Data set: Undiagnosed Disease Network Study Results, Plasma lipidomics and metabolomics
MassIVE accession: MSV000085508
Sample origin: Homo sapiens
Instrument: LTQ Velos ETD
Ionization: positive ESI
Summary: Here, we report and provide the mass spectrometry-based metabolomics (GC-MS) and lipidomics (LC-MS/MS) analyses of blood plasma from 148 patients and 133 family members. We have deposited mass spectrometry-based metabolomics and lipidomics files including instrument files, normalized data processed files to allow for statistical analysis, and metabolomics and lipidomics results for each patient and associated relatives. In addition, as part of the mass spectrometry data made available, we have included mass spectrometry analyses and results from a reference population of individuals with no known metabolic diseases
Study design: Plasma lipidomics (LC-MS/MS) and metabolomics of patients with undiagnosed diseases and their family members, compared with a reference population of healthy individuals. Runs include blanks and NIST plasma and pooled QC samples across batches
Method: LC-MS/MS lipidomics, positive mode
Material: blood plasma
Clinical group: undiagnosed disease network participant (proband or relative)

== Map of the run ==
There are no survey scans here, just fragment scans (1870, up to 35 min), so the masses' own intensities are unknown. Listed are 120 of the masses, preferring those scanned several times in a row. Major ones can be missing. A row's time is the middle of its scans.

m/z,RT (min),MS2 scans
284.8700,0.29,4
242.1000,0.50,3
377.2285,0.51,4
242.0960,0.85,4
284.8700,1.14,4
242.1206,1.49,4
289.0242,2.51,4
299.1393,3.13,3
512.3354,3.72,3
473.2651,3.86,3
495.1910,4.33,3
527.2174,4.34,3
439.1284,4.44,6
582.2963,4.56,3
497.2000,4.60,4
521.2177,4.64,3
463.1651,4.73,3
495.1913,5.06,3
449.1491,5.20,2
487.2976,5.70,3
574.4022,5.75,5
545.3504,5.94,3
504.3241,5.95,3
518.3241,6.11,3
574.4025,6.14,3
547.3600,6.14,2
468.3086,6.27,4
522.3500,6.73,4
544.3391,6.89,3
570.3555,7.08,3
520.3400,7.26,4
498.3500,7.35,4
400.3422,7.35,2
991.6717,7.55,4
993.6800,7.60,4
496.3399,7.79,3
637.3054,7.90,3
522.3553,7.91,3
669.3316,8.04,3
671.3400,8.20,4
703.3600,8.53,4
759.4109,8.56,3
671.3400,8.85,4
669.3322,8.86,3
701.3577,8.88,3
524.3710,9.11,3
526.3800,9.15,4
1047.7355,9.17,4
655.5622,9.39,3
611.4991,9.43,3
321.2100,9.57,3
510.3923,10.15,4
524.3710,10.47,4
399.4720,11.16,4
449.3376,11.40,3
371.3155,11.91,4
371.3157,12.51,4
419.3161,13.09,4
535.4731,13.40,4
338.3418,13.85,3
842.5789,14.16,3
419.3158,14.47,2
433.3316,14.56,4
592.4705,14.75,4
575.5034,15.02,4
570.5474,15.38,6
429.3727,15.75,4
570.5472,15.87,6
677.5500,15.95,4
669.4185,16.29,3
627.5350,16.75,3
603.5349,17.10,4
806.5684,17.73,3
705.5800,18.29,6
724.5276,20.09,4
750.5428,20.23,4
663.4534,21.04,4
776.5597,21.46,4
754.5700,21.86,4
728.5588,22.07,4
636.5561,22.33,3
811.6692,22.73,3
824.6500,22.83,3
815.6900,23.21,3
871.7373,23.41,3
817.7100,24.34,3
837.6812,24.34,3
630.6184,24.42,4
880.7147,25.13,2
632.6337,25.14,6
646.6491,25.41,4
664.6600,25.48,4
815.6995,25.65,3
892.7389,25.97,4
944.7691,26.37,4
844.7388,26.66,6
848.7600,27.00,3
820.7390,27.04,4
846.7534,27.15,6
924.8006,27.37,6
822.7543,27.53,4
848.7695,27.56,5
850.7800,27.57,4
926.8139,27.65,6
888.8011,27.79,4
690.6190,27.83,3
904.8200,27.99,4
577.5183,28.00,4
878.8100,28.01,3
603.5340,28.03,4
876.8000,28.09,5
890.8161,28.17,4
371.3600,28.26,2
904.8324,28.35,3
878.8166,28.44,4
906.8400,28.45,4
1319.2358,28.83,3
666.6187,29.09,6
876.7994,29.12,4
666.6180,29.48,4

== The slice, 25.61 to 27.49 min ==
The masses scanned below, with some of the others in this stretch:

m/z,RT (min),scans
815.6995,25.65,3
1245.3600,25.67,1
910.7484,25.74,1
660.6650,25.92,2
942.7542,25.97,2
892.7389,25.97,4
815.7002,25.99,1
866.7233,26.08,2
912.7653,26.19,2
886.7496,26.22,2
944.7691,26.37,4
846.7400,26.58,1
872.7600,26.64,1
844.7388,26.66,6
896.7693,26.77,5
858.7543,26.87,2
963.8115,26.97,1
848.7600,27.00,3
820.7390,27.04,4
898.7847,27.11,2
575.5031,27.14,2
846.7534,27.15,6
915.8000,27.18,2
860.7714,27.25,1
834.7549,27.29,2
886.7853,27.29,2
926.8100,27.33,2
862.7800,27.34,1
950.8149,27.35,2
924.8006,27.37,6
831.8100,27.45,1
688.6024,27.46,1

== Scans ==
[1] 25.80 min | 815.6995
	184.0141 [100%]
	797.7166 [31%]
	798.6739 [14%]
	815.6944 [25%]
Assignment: Probably SM 42:1;O2, C47H95N2O6P, as [M+H]+.
Peak assignments: 798.6739 C47H93NO6P+ (loss of NH3) | 815.6944 C47H96N2O6P+ (precursor)

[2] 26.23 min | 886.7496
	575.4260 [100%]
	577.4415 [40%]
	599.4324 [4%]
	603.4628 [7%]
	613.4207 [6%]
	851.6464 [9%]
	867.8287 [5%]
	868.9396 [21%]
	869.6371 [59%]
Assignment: Best ion formula, uncertain: C55H100NO7+. This scan alone may not settle the call.

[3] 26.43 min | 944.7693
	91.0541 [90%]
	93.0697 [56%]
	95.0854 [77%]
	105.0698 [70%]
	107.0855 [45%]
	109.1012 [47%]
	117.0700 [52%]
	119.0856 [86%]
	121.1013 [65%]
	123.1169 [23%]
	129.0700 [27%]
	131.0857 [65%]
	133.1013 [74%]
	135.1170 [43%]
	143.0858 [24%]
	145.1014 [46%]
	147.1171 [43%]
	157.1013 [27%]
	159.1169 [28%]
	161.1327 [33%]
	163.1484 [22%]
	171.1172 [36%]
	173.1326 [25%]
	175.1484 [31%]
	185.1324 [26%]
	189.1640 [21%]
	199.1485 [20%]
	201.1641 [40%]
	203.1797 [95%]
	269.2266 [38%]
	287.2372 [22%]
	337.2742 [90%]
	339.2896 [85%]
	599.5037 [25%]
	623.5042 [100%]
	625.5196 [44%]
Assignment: triacylglycerol; TG 58:10; C61H98O6; [M+NH4]+.
Peak assignments: 91.0541 C7H7+ | 93.0697 C7H9+ | 95.0854 C7H11+ | 105.0698 C8H9+ | 107.0855 C8H11+ | 109.1012 C8H13+ | 117.0700 C9H9+ | 119.0856 C9H11+ | 121.1013 C9H13+ | 123.1169 C9H15+ | 129.0700 C10H9+ | 131.0857 C10H11+ | 133.1013 C10H13+ | 135.1170 C10H15+ | 143.0858 C11H11+ | 145.1014 C11H13+ | 147.1171 C11H15+ | 157.1013 C12H13+ | 159.1169 C12H15+ | 161.1327 C12H17+ | 163.1484 C12H19+ | 171.1172 C13H15+ | 173.1326 C13H17+ | 175.1484 C13H19+ | 185.1324 C14H17+ | 189.1640 C14H21+ | 199.1485 C15H19+ | 201.1641 C15H21+ | 203.1797 C15H23+ | 269.2266 C20H29+ | 287.2372 C20H31O+ | 337.2742 C21H37O3+ | 339.2896 C21H39O3+ | 599.5037 C39H67O4+ | 623.5042 C41H67O4+ | 625.5196 C41H69O4+

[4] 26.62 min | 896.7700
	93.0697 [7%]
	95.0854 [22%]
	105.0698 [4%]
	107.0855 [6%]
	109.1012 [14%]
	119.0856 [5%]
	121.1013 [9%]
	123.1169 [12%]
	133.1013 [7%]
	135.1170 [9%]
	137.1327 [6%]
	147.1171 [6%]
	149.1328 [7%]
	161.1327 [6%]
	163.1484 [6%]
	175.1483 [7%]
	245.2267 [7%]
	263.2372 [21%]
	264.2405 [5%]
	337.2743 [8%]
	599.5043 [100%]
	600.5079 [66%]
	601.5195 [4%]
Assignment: Level 3: TG 54:6 | C57H98O6 | [M+NH4]+.
Peak assignments: 93.0697 C7H9+ | 95.0854 C7H11+ | 105.0698 C8H9+ | 107.0855 C8H11+ | 109.1012 C8H13+ | 119.0856 C9H11+ | 121.1013 C9H13+ | 123.1169 C9H15+ | 133.1013 C10H13+ | 135.1170 C10H15+ | 137.1327 C10H17+ | 147.1171 C11H15+ | 149.1328 C11H17+ | 161.1327 C12H17+ | 163.1484 C12H19+ | 175.1483 C13H19+ | 245.2267 C18H29+ | 263.2372 C18H31O+ | 337.2743 C21H37O3+ | 599.5043 C39H67O4+ | 601.5195 C39H69O4+

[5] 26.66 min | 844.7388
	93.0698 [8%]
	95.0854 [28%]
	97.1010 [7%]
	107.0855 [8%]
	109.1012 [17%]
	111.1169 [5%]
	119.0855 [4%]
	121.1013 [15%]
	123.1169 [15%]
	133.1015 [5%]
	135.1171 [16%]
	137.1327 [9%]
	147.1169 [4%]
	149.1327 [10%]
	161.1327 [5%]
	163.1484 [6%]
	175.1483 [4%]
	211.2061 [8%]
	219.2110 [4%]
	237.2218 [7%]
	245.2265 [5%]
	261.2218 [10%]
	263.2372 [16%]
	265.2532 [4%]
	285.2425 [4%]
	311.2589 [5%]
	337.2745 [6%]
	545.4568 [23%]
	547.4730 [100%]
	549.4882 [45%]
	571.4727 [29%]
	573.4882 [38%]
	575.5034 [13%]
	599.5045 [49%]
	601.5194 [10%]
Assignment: Lipid: TG 50:4 (C53H94O6, [M+NH4]+). Only the total of carbons and double bonds is known.
Peak assignments: 93.0698 C7H9+ | 95.0854 C7H11+ | 97.1010 C7H13+ | 107.0855 C8H11+ | 109.1012 C8H13+ | 111.1169 C8H15+ | 119.0855 C9H11+ | 121.1013 C9H13+ | 123.1169 C9H15+ | 133.1015 C10H13+ | 135.1171 C10H15+ | 137.1327 C10H17+ | 147.1169 C11H15+ | 149.1327 C11H17+ | 161.1327 C12H17+ | 163.1484 C12H19+ | 175.1483 C13H19+ | 211.2061 C14H27O+ | 219.2110 C16H27+ | 237.2218 C16H29O+ | 245.2265 C18H29+ | 261.2218 C18H29O+ | 263.2372 C18H31O+ | 265.2532 C18H33O+ | 285.2425 C17H33O3+ | 311.2589 C19H35O3+ | 337.2745 C21H37O3+ | 545.4568 C35H61O4+ | 547.4730 C35H63O4+ | 549.4882 C35H65O4+ | 571.4727 C37H63O4+ | 573.4882 C37H65O4+ | 575.5034 C37H67O4+ | 599.5045 C39H67O4+ | 601.5194 C39H69O4+

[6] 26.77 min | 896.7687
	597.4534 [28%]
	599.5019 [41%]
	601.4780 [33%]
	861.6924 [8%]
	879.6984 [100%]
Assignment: [M+NH4]+ of TG 54:6, C57H98O6 (rule-based lipid annotation). Only the total of carbons and double bonds is known.
Peak assignments: 597.4534 C38H61O5+ | 599.5019 C39H67O4+

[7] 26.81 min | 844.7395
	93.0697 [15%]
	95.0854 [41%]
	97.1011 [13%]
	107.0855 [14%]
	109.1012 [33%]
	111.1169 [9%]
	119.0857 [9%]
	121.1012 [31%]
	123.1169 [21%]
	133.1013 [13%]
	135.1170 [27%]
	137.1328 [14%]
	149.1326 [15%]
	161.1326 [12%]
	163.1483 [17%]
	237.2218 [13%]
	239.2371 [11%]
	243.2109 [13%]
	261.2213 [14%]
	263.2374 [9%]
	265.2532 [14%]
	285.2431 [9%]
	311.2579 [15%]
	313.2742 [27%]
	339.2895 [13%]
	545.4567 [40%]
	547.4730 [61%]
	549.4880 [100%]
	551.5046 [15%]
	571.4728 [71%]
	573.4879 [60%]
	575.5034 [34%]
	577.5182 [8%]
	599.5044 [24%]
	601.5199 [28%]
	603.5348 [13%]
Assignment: Lipid: TG 50:4 (C53H94O6, [M+NH4]+).
Peak assignments: 93.0697 C7H9+ | 95.0854 C7H11+ | 97.1011 C7H13+ | 107.0855 C8H11+ | 109.1012 C8H13+ | 111.1169 C8H15+ | 119.0857 C9H11+ | 121.1012 C9H13+ | 123.1169 C9H15+ | 133.1013 C10H13+ | 135.1170 C10H15+ | 137.1328 C10H17+ | 149.1326 C11H17+ | 161.1326 C12H17+ | 163.1483 C12H19+ | 237.2218 C16H29O+ | 239.2371 C16H31O+ | 243.2109 C18H27+ | 261.2213 C18H29O+ | 263.2374 C18H31O+ | 265.2532 C18H33O+ | 285.2431 C17H33O3+ | 311.2579 C19H35O3+ | 313.2742 C19H37O3+ | 339.2895 C21H39O3+ | 545.4567 C35H61O4+ | 547.4730 C35H63O4+ | 549.4880 C35H65O4+ | 551.5046 C35H67O4+ | 571.4728 C37H63O4+ | 573.4879 C37H65O4+ | 575.5034 C37H67O4+ | 577.5182 C37H69O4+ | 599.5044 C39H67O4+ | 601.5199 C39H69O4+ | 603.5348 C39H71O4+

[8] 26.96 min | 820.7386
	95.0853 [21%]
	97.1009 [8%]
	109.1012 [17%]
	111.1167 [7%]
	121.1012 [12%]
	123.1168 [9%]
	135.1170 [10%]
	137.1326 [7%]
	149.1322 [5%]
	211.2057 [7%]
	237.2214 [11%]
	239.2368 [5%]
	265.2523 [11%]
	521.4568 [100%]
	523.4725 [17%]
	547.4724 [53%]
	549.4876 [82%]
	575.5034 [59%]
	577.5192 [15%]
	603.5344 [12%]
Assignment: triacylglycerol; TG 48:2; C51H94O6; [M+NH4]+.
Peak assignments: 95.0853 C7H11+ | 97.1009 C7H13+ | 109.1012 C8H13+ | 111.1167 C8H15+ | 121.1012 C9H13+ | 123.1168 C9H15+ | 135.1170 C10H15+ | 137.1326 C10H17+ | 149.1322 C11H17+ | 211.2057 C14H27O+ | 237.2214 C16H29O+ | 239.2368 C16H31O+ | 265.2523 C18H33O+ | 521.4568 C33H61O4+ | 523.4725 C33H63O4+ | 547.4724 C35H63O4+ | 549.4876 C35H65O4+ | 575.5034 C37H67O4+ | 577.5192 C37H69O4+ | 603.5344 C39H71O4+

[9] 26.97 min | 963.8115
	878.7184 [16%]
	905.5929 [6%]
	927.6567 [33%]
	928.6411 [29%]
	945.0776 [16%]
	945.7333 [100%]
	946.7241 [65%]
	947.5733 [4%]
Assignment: Best ion formula, uncertain: C61H107N2O6+. This ion alone may not settle the call. Some main peaks are unassigned, so the spectrum may be mixed.

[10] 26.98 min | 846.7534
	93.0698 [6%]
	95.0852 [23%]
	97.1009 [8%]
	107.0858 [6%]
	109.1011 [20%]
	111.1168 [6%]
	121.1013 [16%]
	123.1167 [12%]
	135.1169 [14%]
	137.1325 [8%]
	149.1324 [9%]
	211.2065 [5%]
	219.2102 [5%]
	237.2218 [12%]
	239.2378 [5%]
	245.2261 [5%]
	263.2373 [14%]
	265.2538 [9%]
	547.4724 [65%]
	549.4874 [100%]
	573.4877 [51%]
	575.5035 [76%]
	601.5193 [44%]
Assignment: [M+NH4]+ of TG 50:3, C53H96O6 (rule-based lipid annotation). Sum composition; the individual chains are not resolved.
Peak assignments: 93.0698 C7H9+ | 95.0852 C7H11+ | 97.1009 C7H13+ | 107.0858 C8H11+ | 109.1011 C8H13+ | 111.1168 C8H15+ | 121.1013 C9H13+ | 123.1167 C9H15+ | 135.1169 C10H15+ | 137.1325 C10H17+ | 149.1324 C11H17+ | 211.2065 C14H27O+ | 219.2102 C16H27+ | 237.2218 C16H29O+ | 239.2378 C16H31O+ | 245.2261 C18H29+ | 263.2373 C18H31O+ | 547.4724 C35H63O4+ | 549.4874 C35H65O4+ | 573.4877 C37H65O4+ | 575.5035 C37H67O4+ | 601.5193 C39H69O4+

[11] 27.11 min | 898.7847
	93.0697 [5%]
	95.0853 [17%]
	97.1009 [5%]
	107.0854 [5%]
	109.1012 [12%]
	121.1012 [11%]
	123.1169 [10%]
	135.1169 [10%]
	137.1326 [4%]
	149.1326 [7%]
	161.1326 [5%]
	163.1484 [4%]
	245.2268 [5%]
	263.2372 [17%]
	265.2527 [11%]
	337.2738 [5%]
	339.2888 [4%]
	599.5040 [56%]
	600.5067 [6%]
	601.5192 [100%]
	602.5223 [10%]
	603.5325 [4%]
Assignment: Lipid: TG 54:5 (C57H100O6, [M+NH4]+). Sum composition; the individual chains are not resolved.
Peak assignments: 93.0697 C7H9+ | 95.0853 C7H11+ | 97.1009 C7H13+ | 107.0854 C8H11+ | 109.1012 C8H13+ | 121.1012 C9H13+ | 123.1169 C9H15+ | 135.1169 C10H15+ | 137.1326 C10H17+ | 149.1326 C11H17+ | 161.1326 C12H17+ | 163.1484 C12H19+ | 245.2268 C18H29+ | 263.2372 C18H31O+ | 265.2527 C18H33O+ | 337.2738 C21H37O3+ | 339.2888 C21H39O3+ | 599.5040 C39H67O4+ | 601.5192 C39H69O4+

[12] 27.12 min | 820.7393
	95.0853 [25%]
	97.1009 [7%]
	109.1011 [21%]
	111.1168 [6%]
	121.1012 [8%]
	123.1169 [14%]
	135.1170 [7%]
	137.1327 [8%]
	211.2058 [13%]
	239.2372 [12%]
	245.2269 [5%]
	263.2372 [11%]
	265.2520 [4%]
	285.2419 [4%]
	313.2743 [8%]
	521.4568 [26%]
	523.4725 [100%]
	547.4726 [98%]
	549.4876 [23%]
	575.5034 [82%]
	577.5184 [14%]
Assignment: Lipid: TG 48:2 (C51H94O6, [M+NH4]+).
Peak assignments: 95.0853 C7H11+ | 97.1009 C7H13+ | 109.1011 C8H13+ | 111.1168 C8H15+ | 121.1012 C9H13+ | 123.1169 C9H15+ | 135.1170 C10H15+ | 137.1327 C10H17+ | 211.2058 C14H27O+ | 239.2372 C16H31O+ | 245.2269 C18H29+ | 263.2372 C18H31O+ | 265.2520 C18H33O+ | 285.2419 C17H33O3+ | 313.2743 C19H37O3+ | 521.4568 C33H61O4+ | 523.4725 C33H63O4+ | 547.4726 C35H63O4+ | 549.4876 C35H65O4+ | 575.5034 C37H67O4+ | 577.5184 C37H69O4+

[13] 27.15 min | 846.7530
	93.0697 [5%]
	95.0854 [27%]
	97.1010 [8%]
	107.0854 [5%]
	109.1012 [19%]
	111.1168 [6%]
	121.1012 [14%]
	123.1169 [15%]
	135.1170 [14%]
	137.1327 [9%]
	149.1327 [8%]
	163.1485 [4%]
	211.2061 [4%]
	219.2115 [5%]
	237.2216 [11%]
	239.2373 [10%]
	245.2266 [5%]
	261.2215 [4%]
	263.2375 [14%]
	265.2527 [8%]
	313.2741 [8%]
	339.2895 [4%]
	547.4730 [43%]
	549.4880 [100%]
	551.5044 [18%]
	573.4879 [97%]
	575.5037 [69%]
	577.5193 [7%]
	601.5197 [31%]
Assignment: [M+NH4]+ of TG 50:3, C53H96O6 (rule-based lipid annotation).
Peak assignments: 93.0697 C7H9+ | 95.0854 C7H11+ | 97.1010 C7H13+ | 107.0854 C8H11+ | 109.1012 C8H13+ | 111.1168 C8H15+ | 121.1012 C9H13+ | 123.1169 C9H15+ | 135.1170 C10H15+ | 137.1327 C10H17+ | 149.1327 C11H17+ | 163.1485 C12H19+ | 211.2061 C14H27O+ | 219.2115 C16H27+ | 237.2216 C16H29O+ | 239.2373 C16H31O+ | 245.2266 C18H29+ | 261.2215 C18H29O+ | 263.2375 C18H31O+ | 265.2527 C18H33O+ | 313.2741 C19H37O3+ | 339.2895 C21H39O3+ | 547.4730 C35H63O4+ | 549.4880 C35H65O4+ | 551.5044 C35H67O4+ | 573.4879 C37H65O4+ | 575.5037 C37H67O4+ | 577.5193 C37H69O4+ | 601.5197 C39H69O4+

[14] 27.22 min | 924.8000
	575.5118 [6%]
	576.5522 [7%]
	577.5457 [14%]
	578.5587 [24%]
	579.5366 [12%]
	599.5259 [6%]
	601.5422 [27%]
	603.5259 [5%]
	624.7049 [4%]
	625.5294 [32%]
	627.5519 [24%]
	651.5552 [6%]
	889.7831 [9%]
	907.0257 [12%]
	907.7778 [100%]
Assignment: Composition C59H106NO6+; not identified further. Class: Glycerolipids.
Peak assignments: 576.5522 C41H70N+ | 579.5366 C37H71O4+ | 599.5259 C36H71O6+ | 601.5422 C36H73O6+ | 651.5552 C40H75O6+ | 907.7778 C59H103O6+ (loss of NH3)

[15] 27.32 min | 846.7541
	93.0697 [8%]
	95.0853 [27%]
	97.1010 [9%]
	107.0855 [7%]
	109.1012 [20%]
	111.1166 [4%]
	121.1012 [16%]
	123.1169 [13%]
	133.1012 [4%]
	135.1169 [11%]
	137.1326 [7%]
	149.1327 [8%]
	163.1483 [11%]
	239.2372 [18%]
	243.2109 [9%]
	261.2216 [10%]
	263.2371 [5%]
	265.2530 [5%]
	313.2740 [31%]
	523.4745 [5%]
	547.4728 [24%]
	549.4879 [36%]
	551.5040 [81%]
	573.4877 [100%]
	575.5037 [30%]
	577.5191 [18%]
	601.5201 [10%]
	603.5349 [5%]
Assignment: Lipid: TG 50:3 (C53H96O6, [M+NH4]+). Sum composition; the individual chains are not resolved.
Peak assignments: 93.0697 C7H9+ | 95.0853 C7H11+ | 97.1010 C7H13+ | 107.0855 C8H11+ | 109.1012 C8H13+ | 111.1166 C8H15+ | 121.1012 C9H13+ | 123.1169 C9H15+ | 133.1012 C10H13+ | 135.1169 C10H15+ | 137.1326 C10H17+ | 149.1327 C11H17+ | 163.1483 C12H19+ | 239.2372 C16H31O+ | 243.2109 C18H27+ | 261.2216 C18H29O+ | 263.2371 C18H31O+ | 265.2530 C18H33O+ | 313.2740 C19H37O3+ | 547.4728 C35H63O4+ | 549.4879 C35H65O4+ | 551.5040 C35H67O4+ | 573.4877 C37H65O4+ | 575.5037 C37H67O4+ | 577.5191 C37H69O4+ | 601.5201 C39H69O4+ | 603.5349 C39H71O4+

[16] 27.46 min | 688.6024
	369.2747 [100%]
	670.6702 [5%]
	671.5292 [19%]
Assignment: Best ion formula, uncertain: C47H78NO2+. This scan alone may not settle the call. Some main peaks are unassigned, so the spectrum may be mixed.

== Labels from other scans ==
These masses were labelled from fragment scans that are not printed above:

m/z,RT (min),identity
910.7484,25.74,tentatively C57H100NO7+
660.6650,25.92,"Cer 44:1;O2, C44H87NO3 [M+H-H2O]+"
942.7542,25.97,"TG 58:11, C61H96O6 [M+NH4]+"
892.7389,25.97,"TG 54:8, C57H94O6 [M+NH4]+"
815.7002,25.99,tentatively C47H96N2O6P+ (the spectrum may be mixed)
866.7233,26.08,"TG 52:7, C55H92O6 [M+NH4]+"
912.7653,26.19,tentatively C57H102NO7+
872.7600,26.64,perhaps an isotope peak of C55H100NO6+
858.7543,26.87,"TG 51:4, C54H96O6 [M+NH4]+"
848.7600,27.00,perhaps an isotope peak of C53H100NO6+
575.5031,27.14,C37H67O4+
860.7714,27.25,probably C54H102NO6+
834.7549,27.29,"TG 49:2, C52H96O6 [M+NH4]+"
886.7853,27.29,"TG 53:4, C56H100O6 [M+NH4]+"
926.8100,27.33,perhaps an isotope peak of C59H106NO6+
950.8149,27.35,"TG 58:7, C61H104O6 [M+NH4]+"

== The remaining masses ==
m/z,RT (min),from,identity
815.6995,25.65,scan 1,"likely SM 42:1;O2, C47H95N2O6P [M+H]+"
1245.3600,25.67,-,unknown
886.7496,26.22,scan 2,tentatively C55H100NO7+
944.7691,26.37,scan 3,"TG 58:10, C61H98O6 [M+NH4]+"
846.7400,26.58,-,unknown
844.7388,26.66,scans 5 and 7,"TG 50:4, C53H94O6 [M+NH4]+"
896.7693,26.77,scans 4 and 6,"TG 54:6, C57H98O6 [M+NH4]+"
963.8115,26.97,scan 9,tentatively C61H107N2O6+ (the spectrum may be mixed)
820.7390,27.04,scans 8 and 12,"TG 48:2, C51H94O6 [M+NH4]+"
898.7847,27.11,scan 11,"TG 54:5, C57H100O6 [M+NH4]+"
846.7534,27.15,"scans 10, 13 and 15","TG 50:3, C53H96O6 [M+NH4]+"
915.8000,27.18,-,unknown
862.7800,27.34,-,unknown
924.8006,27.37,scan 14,C59H106NO6+
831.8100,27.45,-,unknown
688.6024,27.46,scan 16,tentatively C47H78NO2+ (the spectrum may be mixed)